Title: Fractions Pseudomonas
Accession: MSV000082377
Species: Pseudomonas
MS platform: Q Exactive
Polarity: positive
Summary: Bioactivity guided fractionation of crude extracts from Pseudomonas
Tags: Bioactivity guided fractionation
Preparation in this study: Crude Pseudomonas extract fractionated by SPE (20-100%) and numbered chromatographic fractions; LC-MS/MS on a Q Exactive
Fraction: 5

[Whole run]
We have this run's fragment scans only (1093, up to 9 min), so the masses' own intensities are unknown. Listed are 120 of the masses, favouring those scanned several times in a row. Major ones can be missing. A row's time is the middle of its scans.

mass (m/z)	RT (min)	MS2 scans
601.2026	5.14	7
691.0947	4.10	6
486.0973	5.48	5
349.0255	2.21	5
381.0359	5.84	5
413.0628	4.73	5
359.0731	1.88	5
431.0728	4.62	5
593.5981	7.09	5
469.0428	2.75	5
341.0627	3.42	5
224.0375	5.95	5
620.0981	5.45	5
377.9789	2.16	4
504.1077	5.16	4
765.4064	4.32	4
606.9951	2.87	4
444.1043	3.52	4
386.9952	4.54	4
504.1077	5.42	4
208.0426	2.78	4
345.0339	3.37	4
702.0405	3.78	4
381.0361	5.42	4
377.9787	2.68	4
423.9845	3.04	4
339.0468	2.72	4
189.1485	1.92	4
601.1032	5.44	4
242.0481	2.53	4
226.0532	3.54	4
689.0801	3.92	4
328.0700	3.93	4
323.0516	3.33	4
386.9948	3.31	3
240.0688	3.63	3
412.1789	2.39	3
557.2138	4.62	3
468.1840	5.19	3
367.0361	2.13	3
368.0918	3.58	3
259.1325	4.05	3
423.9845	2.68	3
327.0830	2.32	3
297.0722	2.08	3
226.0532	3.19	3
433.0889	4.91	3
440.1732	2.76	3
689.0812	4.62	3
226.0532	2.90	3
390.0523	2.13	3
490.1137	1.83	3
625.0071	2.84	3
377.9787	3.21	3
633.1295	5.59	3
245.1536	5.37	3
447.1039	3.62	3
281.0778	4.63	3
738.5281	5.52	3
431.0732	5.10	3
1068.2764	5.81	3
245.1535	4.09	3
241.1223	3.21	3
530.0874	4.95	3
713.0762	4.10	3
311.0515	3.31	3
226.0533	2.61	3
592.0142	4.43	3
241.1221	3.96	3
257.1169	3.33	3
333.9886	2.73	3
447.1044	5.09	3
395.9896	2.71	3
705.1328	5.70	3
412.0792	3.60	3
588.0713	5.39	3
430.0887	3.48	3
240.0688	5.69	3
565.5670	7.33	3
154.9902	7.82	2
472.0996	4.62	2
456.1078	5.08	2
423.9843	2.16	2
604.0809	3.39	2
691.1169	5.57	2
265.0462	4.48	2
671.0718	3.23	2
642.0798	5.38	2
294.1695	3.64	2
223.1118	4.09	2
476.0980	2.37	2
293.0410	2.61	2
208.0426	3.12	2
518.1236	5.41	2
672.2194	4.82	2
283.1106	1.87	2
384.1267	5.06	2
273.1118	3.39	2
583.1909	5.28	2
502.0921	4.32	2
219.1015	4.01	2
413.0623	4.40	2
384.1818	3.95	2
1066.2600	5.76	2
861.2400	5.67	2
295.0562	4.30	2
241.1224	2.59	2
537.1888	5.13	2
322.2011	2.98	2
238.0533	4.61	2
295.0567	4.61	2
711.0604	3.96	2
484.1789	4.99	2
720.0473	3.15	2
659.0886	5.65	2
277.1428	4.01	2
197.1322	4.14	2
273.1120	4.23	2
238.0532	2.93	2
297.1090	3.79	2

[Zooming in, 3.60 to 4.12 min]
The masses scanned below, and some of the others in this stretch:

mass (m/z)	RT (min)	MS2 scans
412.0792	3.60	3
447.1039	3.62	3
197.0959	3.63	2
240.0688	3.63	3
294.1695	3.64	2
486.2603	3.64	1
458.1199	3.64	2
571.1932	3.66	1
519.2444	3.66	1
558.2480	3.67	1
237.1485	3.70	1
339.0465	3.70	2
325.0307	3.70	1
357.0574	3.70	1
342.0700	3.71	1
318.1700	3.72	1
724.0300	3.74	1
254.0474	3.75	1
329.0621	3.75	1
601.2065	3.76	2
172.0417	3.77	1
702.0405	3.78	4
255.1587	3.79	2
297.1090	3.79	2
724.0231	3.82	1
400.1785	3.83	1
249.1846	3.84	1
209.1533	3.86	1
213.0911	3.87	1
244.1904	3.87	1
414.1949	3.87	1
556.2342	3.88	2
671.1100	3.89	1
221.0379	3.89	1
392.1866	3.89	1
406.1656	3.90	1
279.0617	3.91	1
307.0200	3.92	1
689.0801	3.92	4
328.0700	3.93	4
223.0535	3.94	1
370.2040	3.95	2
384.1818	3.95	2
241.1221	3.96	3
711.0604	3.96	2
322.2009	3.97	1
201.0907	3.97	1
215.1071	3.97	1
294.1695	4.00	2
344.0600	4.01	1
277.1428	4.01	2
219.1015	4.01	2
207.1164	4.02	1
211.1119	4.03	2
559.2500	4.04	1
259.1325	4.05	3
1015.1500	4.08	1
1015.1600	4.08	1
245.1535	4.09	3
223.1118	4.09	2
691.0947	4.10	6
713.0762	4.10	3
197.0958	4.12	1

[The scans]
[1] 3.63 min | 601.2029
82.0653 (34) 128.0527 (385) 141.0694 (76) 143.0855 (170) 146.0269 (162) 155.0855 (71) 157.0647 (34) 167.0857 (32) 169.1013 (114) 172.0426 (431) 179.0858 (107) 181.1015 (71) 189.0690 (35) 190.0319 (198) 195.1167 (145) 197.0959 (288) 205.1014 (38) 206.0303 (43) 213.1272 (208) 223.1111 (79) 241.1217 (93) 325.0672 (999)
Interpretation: Best ion formula, uncertain: C30H37N2O7S2+.
Peaks: 128.0527 C6H10NS+ | 141.0694 C11H9+ | 143.0855 C11H11+ | 146.0269 C5H8NO2S+ | 155.0855 C12H11+ | 169.1013 C13H13+ | 172.0426 C7H10NO2S+ | 179.0858 C14H11+ | 181.1015 C14H13+ | 190.0319 C10H8NOS+ | 213.1272 C15H17O+

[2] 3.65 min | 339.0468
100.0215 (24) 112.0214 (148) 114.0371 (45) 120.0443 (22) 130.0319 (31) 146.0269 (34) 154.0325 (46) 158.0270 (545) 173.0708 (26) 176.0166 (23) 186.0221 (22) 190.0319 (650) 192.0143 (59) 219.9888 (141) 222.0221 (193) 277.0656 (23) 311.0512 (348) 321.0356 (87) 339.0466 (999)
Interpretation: C14H15N2O4S2+; most likely C14H14N2O4S2 as [M+H]+. No structure assigned.
Peaks: 112.0214 C5H6NS+ | 114.0371 C5H8NS+ | 130.0319 C5H8NOS+ | 146.0269 C5H8NO2S+ (loss of C9H7NO2S) | 154.0325 C7H8NOS+ (loss of C7H7NO3S) | 158.0270 C6H8NO2S+ (loss of C8H7NO2S) | 173.0708 C10H9N2O+ (loss of C4H6O3S2) | 190.0319 C10H8NOS+ (loss of C4H7NO3S) | 192.0143 C6H10NO2S2+ (loss of C8H5NO2) | 219.9888 C10H6NOS2+ (loss of C4H9NO3) | 222.0221 C10H8NO3S+ (loss of C4H7NOS) | 311.0512 C13H15N2O3S2+ (loss of CO) | 321.0356 C14H13N2O3S2+ (loss of H2O) | 339.0466 C14H15N2O4S2+ (precursor)
Possible structures for C14H14N2O4S2 [M+H]+ (probability): O=CN1C(C(=O)O)CSC1C1CSC(c2ccccc2O)=N1 (in silico), p=0.13 | other, p=0.87

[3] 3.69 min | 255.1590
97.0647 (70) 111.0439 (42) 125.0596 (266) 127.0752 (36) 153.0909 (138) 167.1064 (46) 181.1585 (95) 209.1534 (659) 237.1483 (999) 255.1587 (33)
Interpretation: C14H23O4+; most likely C14H22O4 as [M+H]+. No structure assigned.
Peaks: 97.0647 C6H9O+ (loss of C8H14O3) | 111.0439 C6H7O2+ (loss of C8H16O2) | 125.0596 C7H9O2+ (loss of C7H14O2) | 153.0909 C9H13O2+ (loss of C5H10O2) | 167.1064 C10H15O2+ (loss of C4H8O2) | 181.1585 C12H21O+ (loss of C2H2O3) | 209.1534 C13H21O2+ (loss of CH2O2) | 237.1483 C14H21O3+ (loss of H2O) | 255.1587 C14H23O4+ (precursor)

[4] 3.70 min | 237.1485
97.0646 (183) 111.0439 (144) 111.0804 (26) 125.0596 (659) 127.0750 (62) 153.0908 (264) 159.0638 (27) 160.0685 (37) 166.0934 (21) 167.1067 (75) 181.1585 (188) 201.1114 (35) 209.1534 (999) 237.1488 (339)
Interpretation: Composition C14H21O3+; not identified further.
Peaks: 97.0646 C6H9O+ (loss of C8H12O2) | 111.0439 C6H7O2+ (loss of C8H14O) | 125.0596 C7H9O2+ (loss of C7H12O) | 127.0750 C7H11O2+ (loss of C7H10O) | 153.0908 C9H13O2+ (loss of C5H8O) | 167.1067 C10H15O2+ (loss of C4H6O) | 181.1585 C12H21O+ (loss of C2O2) | 209.1534 C13H21O2+ (loss of CO) | 237.1488 C14H21O3+ (precursor)

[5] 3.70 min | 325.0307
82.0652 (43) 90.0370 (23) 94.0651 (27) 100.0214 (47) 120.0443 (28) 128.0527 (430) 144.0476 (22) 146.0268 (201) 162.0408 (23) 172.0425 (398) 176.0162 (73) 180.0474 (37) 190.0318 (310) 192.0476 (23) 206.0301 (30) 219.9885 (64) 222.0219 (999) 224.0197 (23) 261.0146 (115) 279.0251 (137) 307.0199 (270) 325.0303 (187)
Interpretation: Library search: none. Formula candidates: C13H13N2O4S2+, score 0.68. Top candidate: [M+H]+ of C13H12N2O4S2. If C13H13N2O4S2+: assigned ions: 307.0199 C13H11N2O3S2+, 279.0251 C12H11N2O2S2+, 261.0146 C12H9N2OS2+, 222.0219 C10H8NO3S+, 219.9885 C10H6NOS2+, 190.0318 C10H8NOS+, 176.0162 C9H6NOS+, 172.0425 C7H10NO2S+, 146.0268 C5H8NO2S+, 100.0214 C4H6NS+, 82.0652 C5H8N+. Precursor loses H2O to 307.0199, CH2O2 to 279.0251, CH2O2 + H2O to 261.0146.

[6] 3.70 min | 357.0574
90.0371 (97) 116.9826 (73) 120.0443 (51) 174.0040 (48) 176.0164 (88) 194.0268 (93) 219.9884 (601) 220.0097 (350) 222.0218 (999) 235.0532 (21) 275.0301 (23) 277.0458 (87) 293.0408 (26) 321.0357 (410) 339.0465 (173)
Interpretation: C14H17N2O5S2+; most likely C14H16N2O5S2 as [M+H]+. No structure assigned. Class: Carboxylic acids and derivatives.
Peaks: 90.0371 C3H8NS+ | 120.0443 C7H6NO+ | 174.0040 C6H8NOS2+ (loss of C8H9NO4) | 176.0164 C9H6NOS+ (loss of C5H11NO4S) | 194.0268 C9H8NO2S+ (loss of C5H9NO3S) | 219.9884 C10H6NOS2+ (loss of C4H11NO4) | 220.0097 C7H10NO3S2+ (loss of C7H7NO2) | 222.0218 C10H8NO3S+ (loss of C4H9NO2S) | 277.0458 C13H13N2OS2+ (loss of CH4O4) | 321.0357 C14H13N2O3S2+ (loss of 2 H2O) | 339.0465 C14H15N2O4S2+ (loss of H2O)

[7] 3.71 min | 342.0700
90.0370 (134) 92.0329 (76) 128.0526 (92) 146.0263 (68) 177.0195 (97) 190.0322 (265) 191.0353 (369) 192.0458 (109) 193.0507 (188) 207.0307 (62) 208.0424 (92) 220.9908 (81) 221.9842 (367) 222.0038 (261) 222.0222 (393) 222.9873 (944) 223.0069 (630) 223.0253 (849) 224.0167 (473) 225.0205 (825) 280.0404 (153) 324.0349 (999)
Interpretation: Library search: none. No formula scored well.

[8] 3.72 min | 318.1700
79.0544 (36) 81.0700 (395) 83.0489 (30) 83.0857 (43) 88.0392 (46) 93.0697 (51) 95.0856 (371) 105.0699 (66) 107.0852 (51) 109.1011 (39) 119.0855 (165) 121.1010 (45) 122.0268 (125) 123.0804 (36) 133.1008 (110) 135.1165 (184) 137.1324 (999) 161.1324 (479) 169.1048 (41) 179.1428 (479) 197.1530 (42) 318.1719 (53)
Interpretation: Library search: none. Formula candidates: C18H24NO4+, score 0.85. If C18H24NO4+: assigned product ions: 197.1530 C12H21O2+, 179.1428 C12H19O+, 161.1324 C12H17+, 137.1324 C10H17+, 135.1165 C10H15+, 133.1008 C10H13+, 121.1010 C9H13+, 119.0855 C9H11+, 107.0852 C8H11+, 105.0699 C8H9+, 95.0856 C7H11+, 93.0697 C7H9+, 88.0392 C3H6NO2+, 83.0857 C6H11+, 81.0700 C6H9+.

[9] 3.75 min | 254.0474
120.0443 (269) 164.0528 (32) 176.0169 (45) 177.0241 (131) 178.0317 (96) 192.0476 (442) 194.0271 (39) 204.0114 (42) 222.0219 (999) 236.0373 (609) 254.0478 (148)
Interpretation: C11H12NO4S+; most likely C11H11NO4S as [M+H]+. No structure assigned.
Peaks: 120.0443 C7H6NO+ (loss of C4H6O3S) | 176.0169 C9H6NOS+ (loss of C2H6O3) | 177.0241 C9H7NOS+• | 178.0317 C9H8NOS+ (loss of C2H4O3) | 192.0476 C10H10NOS+ (loss of CH2O3) | 204.0114 C10H6NO2S+ | 222.0219 C10H8NO3S+ (loss of CH4O) | 236.0373 C11H10NO3S+ (loss of H2O) | 254.0478 C11H12NO4S+ (precursor)

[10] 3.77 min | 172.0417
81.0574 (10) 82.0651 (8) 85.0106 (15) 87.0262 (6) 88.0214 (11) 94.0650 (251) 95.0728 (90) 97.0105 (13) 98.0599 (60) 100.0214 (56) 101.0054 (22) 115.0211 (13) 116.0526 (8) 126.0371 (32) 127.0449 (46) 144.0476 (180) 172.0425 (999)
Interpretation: Composition C7H10NO2S+; not identified further.
Peaks: 85.0106 C4H5S+ (loss of C3H5NO2) | 88.0214 C3H6NS+ (loss of C4H4O2) | 94.0650 C6H8N+ (loss of CH2O2S) | 97.0105 C5H5S+ (loss of C2H5NO2) | 98.0599 C5H8NO+ (loss of C2H2OS) | 100.0214 C4H6NS+ (loss of C3H4O2) | 101.0054 C4H5OS+ (loss of C3H5NO) | 115.0211 C5H7OS+ (loss of C2H3NO) | 126.0371 C6H8NS+ (loss of CH2O2) | 144.0476 C6H10NOS+ (loss of CO) | 172.0425 C7H10NO2S+ (precursor)

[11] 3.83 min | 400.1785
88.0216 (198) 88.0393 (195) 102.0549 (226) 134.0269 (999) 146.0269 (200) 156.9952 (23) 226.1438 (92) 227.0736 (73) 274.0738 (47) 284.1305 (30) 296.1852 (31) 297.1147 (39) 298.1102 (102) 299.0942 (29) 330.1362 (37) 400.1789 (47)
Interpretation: C19H30NO6S+; most likely C19H29NO6S as [M+H]+. No structure assigned. Class: Carboxylic acids and derivatives.
Peaks: 88.0216 C3H6NS+ | 88.0393 C3H6NO2+ | 102.0549 C4H8NO2+ | 134.0269 C4H8NO2S+ | 146.0269 C5H8NO2S+ | 226.1438 C12H20NO3+ (loss of C7H10O3S) | 227.0736 C11H15O3S+ (loss of C8H15NO3) | 274.0738 C11H16NO5S+ (loss of C8H14O) | 298.1102 C14H20NO4S+ (loss of C5H10O2) | 400.1789 C19H30NO6S+ (precursor)

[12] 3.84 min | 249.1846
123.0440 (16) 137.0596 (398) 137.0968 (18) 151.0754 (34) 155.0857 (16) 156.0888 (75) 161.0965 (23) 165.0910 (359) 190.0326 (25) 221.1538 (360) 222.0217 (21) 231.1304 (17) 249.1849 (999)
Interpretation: Composition C16H25O2+; not identified further.
Peaks: 137.0596 C8H9O2+ (loss of C8H16) | 137.0968 C9H13O+ (loss of C7H12O) | 151.0754 C9H11O2+ (loss of C7H14) | 161.0965 C11H13O+ (loss of C5H12O) | 165.0910 C10H13O2+ (loss of C6H12) | 221.1538 C14H21O2+ (loss of C2H4) | 249.1849 C16H25O2+ (precursor)
Possible structures for C16H24O2 [M+H]+ (probability): 2-hexyl-6-methoxy-4-prop-2-enylphenol, C=CCc1cc(CCCCCC)c(O)c(OC)c1, p=0.23 | 3-hexyl-2-methoxy-4-prop-2-enylphenol, C=CCc1ccc(O)c(OC)c1CCCCCC, p=0.04 | other, p=0.73

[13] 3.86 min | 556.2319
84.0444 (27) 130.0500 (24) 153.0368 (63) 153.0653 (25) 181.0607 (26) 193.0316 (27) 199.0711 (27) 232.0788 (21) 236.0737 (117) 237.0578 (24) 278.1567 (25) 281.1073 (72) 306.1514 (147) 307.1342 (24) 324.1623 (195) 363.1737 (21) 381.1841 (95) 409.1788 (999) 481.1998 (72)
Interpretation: Best ion formula, uncertain: C25H38N3O9S+.
Peaks: 153.0368 C8H9OS+ | 236.0737 C12H14NO2S+ | 281.1073 C20H13N2+ | 306.1514 C17H24NO2S+ | 324.1623 C17H26NO3S+ | 381.1841 C19H29N2O4S+ (loss of C6H9NO5) | 409.1788 C20H29N2O5S+ (loss of C5H9NO4) | 481.1998 C23H33N2O7S+ (loss of C2H5NO2)

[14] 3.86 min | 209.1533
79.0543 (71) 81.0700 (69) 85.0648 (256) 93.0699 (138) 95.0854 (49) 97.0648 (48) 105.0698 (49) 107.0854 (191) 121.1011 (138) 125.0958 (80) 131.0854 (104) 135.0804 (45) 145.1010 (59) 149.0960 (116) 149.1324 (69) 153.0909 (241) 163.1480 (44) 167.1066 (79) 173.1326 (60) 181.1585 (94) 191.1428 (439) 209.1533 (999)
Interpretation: Composition C13H21O2+; not identified further.
Peaks: 79.0543 C6H7+ (loss of C7H14O2) | 81.0700 C6H9+ (loss of C7H12O2) | 85.0648 C5H9O+ (loss of C8H12O) | 93.0699 C7H9+ (loss of C6H12O2) | 95.0854 C7H11+ (loss of C6H10O2) | 97.0648 C6H9O+ (loss of C7H12O) | 105.0698 C8H9+ (loss of C5H12O2) | 107.0854 C8H11+ (loss of C5H10O2) | 121.1011 C9H13+ (loss of C4H8O2) | 125.0958 C8H13O+ (loss of C5H8O) | 131.0854 C10H11+ | 135.0804 C9H11O+ (loss of C4H10O) | 145.1010 C11H13+ | 149.0960 C10H13O+ (loss of C3H8O) | 149.1324 C11H17+ (loss of C2H4O2) | 153.0909 C9H13O2+ (loss of C4H8) | 163.1480 C12H19+ (loss of CH2O2) | 167.1066 C10H15O2+ (loss of C3H6) | 173.1326 C13H17+ (loss of 2 H2O) | 181.1585 C12H21O+ (loss of CO) | 191.1428 C13H19O+ (loss of H2O) | 209.1533 C13H21O2+ (precursor)

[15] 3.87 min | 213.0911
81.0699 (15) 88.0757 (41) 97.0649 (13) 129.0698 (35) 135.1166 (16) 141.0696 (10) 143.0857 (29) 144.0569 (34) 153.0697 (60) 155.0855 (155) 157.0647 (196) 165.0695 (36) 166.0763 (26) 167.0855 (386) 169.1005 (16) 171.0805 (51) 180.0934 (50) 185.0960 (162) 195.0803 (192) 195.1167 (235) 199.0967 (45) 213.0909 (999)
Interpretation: Composition C14H13O2+; not identified further.
Peaks: 129.0698 C10H9+ (loss of C4H4O2) | 143.0857 C11H11+ (loss of C3H2O2) | 153.0697 C12H9+ (loss of C2H4O2) | 155.0855 C12H11+ (loss of C2H2O2) | 157.0647 C11H9O+ (loss of C3H4O) | 165.0695 C13H9+ (loss of CH4O2) | 167.0855 C13H11+ (loss of CH2O2) | 169.1005 C13H13+ (loss of CO2) | 171.0805 C12H11O+ (loss of C2H2O) | 185.0960 C13H13O+ (loss of CO) | 195.0803 C14H11O+ (loss of H2O) | 213.0909 C14H13O2+ (precursor)

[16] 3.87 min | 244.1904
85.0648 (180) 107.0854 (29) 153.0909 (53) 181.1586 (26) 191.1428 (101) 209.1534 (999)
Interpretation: C13H26NO3+; most likely C13H22O3 as [M+NH4]+. No structure assigned.
Peaks: 85.0648 C5H9O+ (loss of C8H17NO2) | 191.1428 C13H19O+ (loss of 2 H2O + NH3) | 209.1534 C13H21O2+ (loss of H2O + NH3)

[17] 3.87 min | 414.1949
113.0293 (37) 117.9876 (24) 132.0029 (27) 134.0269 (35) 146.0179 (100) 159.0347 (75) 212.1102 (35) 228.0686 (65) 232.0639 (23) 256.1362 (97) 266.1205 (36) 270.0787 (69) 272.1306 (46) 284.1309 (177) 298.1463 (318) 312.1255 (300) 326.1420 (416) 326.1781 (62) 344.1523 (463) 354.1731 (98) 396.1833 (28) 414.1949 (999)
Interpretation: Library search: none. Formula candidates: C20H32NO6S+, score 0.84. Top candidate: [M+H]+ of C20H31NO6S. If C20H32NO6S+: fragment formulas: 396.1833 C20H30NO5S+, 354.1731 C18H28NO4S+, 344.1523 C16H26NO5S+, 326.1781 C17H28NO3S+, 326.1420 C16H24NO4S+, 312.1255 C15H22NO4S+, 298.1463 C15H24NO3S+, 284.1309 C14H22NO3S+, 272.1306 C13H22NO3S+, 270.0787 C12H16NO4S+, 266.1205 C14H20NO2S+, 256.1362 C13H22NO2S+, 232.0639 C9H14NO4S+, 228.0686 C10H14NO3S+, 212.1102 C11H18NOS+, 134.0269 C4H8NO2S+. Precursor loses C2H4O2 to 354.1731.

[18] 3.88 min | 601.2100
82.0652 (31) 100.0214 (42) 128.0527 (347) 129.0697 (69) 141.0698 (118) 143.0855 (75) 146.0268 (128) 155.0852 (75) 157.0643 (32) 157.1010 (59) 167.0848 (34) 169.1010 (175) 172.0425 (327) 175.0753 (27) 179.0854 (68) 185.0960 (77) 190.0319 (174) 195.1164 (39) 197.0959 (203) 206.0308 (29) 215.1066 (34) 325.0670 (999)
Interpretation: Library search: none. No formula scored well. Low-mass fragments fit 169.1010 C13H13+, 157.1010 C12H13+, 155.0852 C12H11+, 143.0855 C11H11+, 141.0698 C11H9+, 129.0697 C10H9+.

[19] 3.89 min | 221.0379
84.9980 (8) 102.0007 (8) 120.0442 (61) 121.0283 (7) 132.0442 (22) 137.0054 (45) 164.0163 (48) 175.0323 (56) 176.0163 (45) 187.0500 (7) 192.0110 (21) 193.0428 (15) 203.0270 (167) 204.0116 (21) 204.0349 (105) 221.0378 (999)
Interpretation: C10H9N2O2S+; most likely C10H8N2O2S as [M+H]+. No structure assigned.
Peaks: 102.0007 C3H4NOS+ (loss of C7H5NO) | 120.0442 C7H6NO+ (loss of C3H3NOS) | 121.0283 C7H5O2+ (loss of C3H4N2S) | 132.0442 C8H6NO+ (loss of C2H3NOS) | 137.0054 C7H5OS+ (loss of C3H4N2O) | 164.0163 C8H6NOS+ (loss of C2H3NO) | 175.0323 C9H7N2S+ (loss of CH2O2) | 176.0163 C9H6NOS+ (loss of CH3NO) | 187.0500 C10H7N2O2+ (loss of H2S) | 192.0110 C9H6NO2S+ (loss of CH3N) | 193.0428 C9H9N2OS+ (loss of CO) | 203.0270 C10H7N2OS+ (loss of H2O) | 204.0116 C10H6NO2S+ (loss of NH3) | 204.0349 C10H8N2OS+• | 221.0378 C10H9N2O2S+ (precursor)
Possible structures for C10H8N2O2S [M+H]+ (probability): ON=Cc1csc(-c2ccccc2O)n1 (in silico), p=0.14 | other, p=0.86

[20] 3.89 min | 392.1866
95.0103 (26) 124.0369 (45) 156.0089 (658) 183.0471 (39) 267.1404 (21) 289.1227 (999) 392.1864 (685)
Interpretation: C19H31NNaO4S+; most likely C19H31NO4S as [M+Na]+. No structure assigned. This ion alone may not settle the call.
Peaks: 124.0369 C4H7NNaO2+ | 289.1227 C15H22NaO2S+ (loss of C4H9NO2) | 392.1864 C19H31NNaO4S+ (precursor)

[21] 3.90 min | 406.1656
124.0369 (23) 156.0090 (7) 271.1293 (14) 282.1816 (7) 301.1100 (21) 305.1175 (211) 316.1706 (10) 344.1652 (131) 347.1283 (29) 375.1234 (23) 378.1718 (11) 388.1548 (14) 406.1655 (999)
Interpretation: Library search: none. Formula candidates: C19H29NNaO5S+, score 0.15. Precursor loses CH5N to 375.1234.

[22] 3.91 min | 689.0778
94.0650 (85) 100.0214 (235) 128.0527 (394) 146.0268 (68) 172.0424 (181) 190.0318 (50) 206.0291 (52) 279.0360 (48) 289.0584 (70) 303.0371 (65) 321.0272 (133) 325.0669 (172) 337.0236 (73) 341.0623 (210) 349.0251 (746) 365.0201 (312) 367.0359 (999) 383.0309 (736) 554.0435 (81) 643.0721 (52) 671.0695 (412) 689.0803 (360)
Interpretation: Formula only (level 4): C22H25FN2O20S, [M+H]+.
Peaks: 94.0650 C6H8N+ | 100.0214 C4H6NS+ | 128.0527 C6H10NS+ | 146.0268 C5H8NO2S+ | 172.0424 C7H10NO2S+ | 190.0318 C10H8NOS+ | 289.0584 C8H17O9S+ | 643.0721 C21H24FN2O18S+ (loss of CH2O2) | 671.0695 C22H24FN2O19S+ (loss of H2O) | 689.0803 C22H26FN2O20S+ (precursor)

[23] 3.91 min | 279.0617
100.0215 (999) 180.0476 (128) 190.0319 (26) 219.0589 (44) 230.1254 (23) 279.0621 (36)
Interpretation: Best ion formula, uncertain: C13H15N2OS2+.
Peaks: 100.0215 C4H6NS+ (loss of C9H9NOS) | 180.0476 C9H10NOS+ (loss of C4H5NS) | 219.0589 C11H11N2OS+ (loss of C2H4S) | 279.0621 C13H15N2OS2+ (precursor)

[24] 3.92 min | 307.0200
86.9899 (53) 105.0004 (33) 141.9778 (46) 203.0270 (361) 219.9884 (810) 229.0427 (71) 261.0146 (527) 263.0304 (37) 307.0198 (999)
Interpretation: Composition C13H11N2O3S2+; not identified further. Class: Carboxylic acids and derivatives.
Peaks: 86.9899 C3H3OS+ | 105.0004 C3H5O2S+ | 141.9778 C5H4NS2+ (loss of C8H7NO3) | 203.0270 C10H7N2OS+ (loss of C3H4O2S) | 219.9884 C10H6NOS2+ (loss of C3H5NO2) | 229.0427 C12H9N2OS+ (loss of CH2O2S) | 261.0146 C12H9N2OS2+ (loss of CH2O2) | 263.0304 C12H11N2OS2+ (loss of CO2) | 307.0198 C13H11N2O3S2+ (precursor)

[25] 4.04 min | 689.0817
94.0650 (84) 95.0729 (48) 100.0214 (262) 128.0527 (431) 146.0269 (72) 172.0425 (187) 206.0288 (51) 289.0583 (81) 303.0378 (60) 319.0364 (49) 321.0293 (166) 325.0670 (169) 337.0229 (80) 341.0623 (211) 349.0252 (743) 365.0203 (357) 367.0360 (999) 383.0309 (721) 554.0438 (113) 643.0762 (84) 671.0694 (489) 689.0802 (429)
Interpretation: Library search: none. No formula scored well. Precursor loses H2O to 671.0694. Low-mass fragments fit 94.0650 C6H8N+.

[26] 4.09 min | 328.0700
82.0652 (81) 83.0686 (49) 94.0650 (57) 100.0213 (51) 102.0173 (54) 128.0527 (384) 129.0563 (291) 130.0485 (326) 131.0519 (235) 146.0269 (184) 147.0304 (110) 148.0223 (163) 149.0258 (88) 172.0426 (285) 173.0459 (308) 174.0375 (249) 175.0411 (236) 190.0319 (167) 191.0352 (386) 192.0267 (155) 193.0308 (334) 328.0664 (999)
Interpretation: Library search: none. No formula scored well. Low-mass fragments fit 94.0650 C6H8N+, 82.0652 C5H8N+.

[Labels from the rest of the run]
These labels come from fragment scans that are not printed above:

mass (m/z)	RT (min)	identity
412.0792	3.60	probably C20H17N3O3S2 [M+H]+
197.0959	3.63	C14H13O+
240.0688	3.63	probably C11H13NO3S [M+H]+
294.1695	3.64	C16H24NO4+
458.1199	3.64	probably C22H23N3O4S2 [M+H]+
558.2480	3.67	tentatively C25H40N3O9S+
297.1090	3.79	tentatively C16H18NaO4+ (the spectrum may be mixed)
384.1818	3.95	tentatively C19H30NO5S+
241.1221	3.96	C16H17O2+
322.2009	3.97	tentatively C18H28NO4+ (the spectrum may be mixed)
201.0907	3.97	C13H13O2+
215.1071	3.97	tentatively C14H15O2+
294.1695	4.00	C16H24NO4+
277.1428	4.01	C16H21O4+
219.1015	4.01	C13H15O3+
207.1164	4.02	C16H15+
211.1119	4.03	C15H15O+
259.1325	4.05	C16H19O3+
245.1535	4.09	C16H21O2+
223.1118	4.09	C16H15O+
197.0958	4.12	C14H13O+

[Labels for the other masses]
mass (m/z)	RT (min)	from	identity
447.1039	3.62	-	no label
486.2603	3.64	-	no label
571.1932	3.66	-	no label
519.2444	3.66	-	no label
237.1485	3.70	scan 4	C14H21O3+
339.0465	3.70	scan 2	probably C14H14N2O4S2 [M+H]+
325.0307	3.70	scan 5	no label
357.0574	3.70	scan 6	probably C14H16N2O5S2 [M+H]+
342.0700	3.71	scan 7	no label
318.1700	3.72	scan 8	no label
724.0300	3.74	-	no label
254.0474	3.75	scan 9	probably C11H11NO4S [M+H]+
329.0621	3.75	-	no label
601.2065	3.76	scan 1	tentatively C30H37N2O7S2+
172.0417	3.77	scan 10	C7H10NO2S+
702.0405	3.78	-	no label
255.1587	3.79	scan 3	probably C14H22O4 [M+H]+
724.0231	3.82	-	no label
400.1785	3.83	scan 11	probably C19H29NO6S [M+H]+
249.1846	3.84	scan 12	C16H25O2+
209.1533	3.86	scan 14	C13H21O2+
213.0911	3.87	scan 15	C14H13O2+
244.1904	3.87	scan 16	probably C13H22O3 [M+NH4]+
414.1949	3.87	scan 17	no label
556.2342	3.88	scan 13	tentatively C25H38N3O9S+
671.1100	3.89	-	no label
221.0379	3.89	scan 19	probably C10H8N2O2S [M+H]+
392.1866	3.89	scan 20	probably C19H31NO4S [M+Na]+
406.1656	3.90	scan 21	no label
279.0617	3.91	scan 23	tentatively C13H15N2OS2+
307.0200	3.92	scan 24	C13H11N2O3S2+
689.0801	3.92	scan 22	probably C22H25FN2O20S [M+H]+
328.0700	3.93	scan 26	no label
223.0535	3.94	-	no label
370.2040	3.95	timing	probably [M+H]+ of the molecule that gives 392.1866 (C19H31NO4S)
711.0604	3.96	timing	probably [M+Na]+ of the molecule that gives 689.0801 (C22H25FN2O20S)
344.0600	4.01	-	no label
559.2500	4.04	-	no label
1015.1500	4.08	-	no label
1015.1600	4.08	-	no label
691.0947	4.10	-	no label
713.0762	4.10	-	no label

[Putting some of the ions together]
- At 3.89 min, 2 masses probably come from one molecule, C19H31NO4S: 392.1866 [M+Na]+ and 370.2040 [M+H]+.
- At 3.92 min, 2 masses probably come from one molecule, C22H25FN2O20S: 689.0801 [M+H]+ and 711.0604 [M+Na]+.